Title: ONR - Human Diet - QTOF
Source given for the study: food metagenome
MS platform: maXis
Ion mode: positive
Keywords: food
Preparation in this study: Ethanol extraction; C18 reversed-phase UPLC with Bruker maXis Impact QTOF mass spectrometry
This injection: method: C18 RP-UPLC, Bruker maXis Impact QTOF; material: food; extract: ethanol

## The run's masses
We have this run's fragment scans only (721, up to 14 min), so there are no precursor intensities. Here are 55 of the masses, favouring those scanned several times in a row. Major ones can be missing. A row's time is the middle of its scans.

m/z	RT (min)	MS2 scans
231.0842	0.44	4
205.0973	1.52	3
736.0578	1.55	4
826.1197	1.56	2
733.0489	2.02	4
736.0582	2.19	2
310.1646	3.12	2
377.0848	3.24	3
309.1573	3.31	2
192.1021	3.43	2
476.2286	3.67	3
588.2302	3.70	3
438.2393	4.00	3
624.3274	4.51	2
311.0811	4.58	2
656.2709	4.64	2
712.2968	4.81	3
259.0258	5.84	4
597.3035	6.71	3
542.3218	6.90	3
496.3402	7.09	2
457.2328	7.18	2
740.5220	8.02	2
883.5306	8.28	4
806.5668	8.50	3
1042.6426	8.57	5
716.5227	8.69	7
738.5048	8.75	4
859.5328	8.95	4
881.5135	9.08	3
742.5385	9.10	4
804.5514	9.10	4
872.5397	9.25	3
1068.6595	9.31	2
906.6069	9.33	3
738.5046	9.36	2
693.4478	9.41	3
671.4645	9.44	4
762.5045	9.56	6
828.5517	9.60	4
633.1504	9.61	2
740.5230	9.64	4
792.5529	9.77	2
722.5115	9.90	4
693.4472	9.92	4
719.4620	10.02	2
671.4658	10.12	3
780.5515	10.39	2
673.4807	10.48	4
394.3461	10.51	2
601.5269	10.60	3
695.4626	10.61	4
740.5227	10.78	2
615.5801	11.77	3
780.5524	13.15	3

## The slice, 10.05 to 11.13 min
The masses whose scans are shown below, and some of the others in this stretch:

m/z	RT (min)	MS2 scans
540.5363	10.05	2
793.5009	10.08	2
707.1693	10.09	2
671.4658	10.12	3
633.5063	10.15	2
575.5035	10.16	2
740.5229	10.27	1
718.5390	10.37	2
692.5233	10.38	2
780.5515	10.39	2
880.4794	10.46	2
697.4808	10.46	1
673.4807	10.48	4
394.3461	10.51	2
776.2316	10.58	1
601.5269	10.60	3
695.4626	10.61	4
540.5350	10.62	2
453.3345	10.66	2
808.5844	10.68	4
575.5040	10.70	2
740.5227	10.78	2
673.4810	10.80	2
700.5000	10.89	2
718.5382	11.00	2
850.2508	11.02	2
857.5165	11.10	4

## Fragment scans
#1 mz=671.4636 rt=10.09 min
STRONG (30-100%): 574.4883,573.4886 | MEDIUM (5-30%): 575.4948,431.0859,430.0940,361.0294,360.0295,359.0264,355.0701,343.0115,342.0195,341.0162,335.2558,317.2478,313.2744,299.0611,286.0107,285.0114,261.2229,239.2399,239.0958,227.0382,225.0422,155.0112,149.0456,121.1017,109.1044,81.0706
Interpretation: Precursor loses H3PO4 to 573.4886. Ion C37H68O8P+, likely [M+H]+ of C37H67O8P; structure open.

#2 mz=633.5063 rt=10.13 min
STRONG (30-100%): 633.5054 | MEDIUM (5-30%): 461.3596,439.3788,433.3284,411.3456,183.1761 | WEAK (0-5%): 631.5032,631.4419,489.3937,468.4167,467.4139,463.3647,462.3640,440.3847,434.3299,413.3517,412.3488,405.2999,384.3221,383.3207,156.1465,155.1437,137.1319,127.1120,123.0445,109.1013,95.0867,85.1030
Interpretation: Assigned ions: 461.3596 C27H50NaO4+, 439.3788 C27H51O4+, 433.3284 C25H46NaO4+, 411.3456 C23H48NaO4+, 155.1437 C10H19O+, 109.1013 C8H13+. Ion C37H70NaO6+, likely [M+Na]+ of C37H70O6; structure open.

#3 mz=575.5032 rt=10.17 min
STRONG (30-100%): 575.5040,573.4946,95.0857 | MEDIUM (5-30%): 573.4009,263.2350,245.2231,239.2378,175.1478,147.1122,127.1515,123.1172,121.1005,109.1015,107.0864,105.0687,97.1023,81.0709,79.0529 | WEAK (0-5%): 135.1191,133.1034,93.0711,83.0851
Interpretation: Composition C37H67O4+; not identified further. This scan alone may not settle the call.

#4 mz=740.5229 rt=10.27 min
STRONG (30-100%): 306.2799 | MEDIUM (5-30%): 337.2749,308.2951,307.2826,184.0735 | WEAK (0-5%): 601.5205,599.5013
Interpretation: Assigned product ions: 308.2951 C20H38NO+, 306.2799 C20H36NO+, 184.0735 C5H15NO4P+. [M+H]+ of C41H74NO8P; a weak lead is LNAPE 18:2/N-18:2, CCCCCC=CCC=CCCCCCCCC(=O)NCCOP(=O)(O)OCC(O)COC(=O)CCCCCCCC=CCC=CCCCCC or something close to it.
Structure candidates for C41H74NO8P [M+H]+, most likely first: 0.34 LNAPE 18:2/N-18:2, CCCCCC=CCC=CCCCCCCCC(=O)NCCOP(=O)(O)OCC(O)COC(=O)CCCCCCCC=CCC=CCCCCC; 0.66 something else

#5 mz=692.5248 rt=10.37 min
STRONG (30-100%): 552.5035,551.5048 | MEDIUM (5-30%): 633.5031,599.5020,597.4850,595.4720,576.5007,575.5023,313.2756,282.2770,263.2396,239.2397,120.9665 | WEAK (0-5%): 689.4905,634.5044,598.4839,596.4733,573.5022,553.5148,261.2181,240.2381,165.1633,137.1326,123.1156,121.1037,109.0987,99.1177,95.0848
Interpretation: Assigned ions: 597.4850 C32H70O7P+, 595.4720 C32H68O7P+, 576.5007 C36H66NO4+, 573.5022 C34H70O4P+, 551.5048 C35H67O4+. Lipid: PE 32:0 (C37H74NO8P, [M+H]+).

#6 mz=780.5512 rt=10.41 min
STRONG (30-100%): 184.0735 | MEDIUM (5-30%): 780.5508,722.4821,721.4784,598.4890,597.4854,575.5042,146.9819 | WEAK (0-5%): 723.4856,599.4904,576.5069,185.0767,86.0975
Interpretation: Precursor loses C3H9N to 721.4784. Fragment formulas: 721.4784 C39H71NaO8P+, 575.5042 C37H67O4+, 146.9819 C2H5NaO4P+. Best ion formula, uncertain: C42H80NNaO8P+.

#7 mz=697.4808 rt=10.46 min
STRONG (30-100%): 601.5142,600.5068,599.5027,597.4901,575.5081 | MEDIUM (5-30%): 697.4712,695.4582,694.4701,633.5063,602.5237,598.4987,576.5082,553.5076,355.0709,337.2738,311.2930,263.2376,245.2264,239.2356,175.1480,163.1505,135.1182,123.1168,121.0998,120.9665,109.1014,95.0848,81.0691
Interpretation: Ion C39H70O8P+, likely [M+H]+ of C39H69O8P; structure open. This scan alone may not settle the call.

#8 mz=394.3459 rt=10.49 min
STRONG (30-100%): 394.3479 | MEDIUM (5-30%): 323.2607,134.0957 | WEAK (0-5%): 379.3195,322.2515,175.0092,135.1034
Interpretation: Tentatively DODPA, CC(C)(C)CC(C)(C)c1ccc(Nc2ccc(C(C)(C)CC(C)(C)C)cc2)cc1 (C28H43N, [M+H]+). This scan alone may not settle the call.
Structure candidates for C28H43N [M+H]+, most likely first: 0.53 DODPA, CC(C)(C)CC(C)(C)c1ccc(Nc2ccc(C(C)(C)CC(C)(C)C)cc2)cc1; 0.04 CCC(C)(C)C(C)(C)c1ccc(Nc2ccc(C(C)(C)C(C)(C)CC)cc2)cc1; 0.03 CCCCCC(C)(C)c1ccc(Nc2ccc(C(C)(C)CCCCC)cc2)cc1; 0.40 something else

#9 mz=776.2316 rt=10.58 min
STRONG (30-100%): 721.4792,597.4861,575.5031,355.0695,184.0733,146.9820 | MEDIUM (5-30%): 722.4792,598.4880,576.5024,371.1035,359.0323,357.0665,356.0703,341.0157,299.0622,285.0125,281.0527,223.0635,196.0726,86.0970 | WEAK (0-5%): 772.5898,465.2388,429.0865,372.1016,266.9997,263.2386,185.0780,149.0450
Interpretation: Reads as siloxane background ion. This scan alone may not settle the call.

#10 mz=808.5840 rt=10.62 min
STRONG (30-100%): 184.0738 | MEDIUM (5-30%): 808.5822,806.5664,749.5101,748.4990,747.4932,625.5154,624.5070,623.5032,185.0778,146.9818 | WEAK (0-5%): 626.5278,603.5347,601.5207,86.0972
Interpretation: Peaks explained: 601.5207 C39H69O4+, 184.0738 C5H15NO4P+, 86.0972 C5H12N+. A weak lead: PC 38:5, C46H82NO8P, [M+H]+.

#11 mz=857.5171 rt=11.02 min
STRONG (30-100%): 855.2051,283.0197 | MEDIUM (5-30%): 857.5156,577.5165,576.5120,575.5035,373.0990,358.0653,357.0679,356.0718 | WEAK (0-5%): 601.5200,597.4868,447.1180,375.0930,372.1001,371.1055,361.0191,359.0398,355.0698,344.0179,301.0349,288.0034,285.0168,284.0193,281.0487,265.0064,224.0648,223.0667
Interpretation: Best ion formula, uncertain: C43H79NaO13P+.

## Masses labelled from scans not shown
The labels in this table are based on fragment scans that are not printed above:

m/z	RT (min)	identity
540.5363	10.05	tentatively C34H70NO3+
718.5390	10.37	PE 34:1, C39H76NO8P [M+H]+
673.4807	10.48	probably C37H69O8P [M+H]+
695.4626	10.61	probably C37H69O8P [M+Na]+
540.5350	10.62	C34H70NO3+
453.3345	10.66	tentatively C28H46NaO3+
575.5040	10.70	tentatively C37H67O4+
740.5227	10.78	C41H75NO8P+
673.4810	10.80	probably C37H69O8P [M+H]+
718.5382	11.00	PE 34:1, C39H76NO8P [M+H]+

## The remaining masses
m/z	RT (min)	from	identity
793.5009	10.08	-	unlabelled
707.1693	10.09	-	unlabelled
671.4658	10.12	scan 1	probably C37H67O8P [M+H]+
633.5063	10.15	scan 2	probably C37H70O6 [M+Na]+
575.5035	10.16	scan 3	probably C37H67O4+
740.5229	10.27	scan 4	tentatively LNAPE 18:2/N-18:2 or an isomer, C41H74NO8P [M+H]+
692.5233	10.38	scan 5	PE 32:0, C37H74NO8P [M+H]+
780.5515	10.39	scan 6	tentatively C42H80NNaO8P+
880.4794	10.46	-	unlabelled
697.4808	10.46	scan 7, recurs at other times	probably C39H69O8P [M+H]+ (perhaps background, or a peak's tail)
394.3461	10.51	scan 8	tentatively DODPA, C28H43N [M+H]+, usually a lab contaminant
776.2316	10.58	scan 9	probably a siloxane background ion
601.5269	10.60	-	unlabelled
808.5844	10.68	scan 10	tentatively PC 38:5, C46H82NO8P [M+H]+
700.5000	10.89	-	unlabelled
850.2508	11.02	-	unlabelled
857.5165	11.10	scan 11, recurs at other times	tentatively C43H79NaO13P+ (perhaps background, or a peak's tail)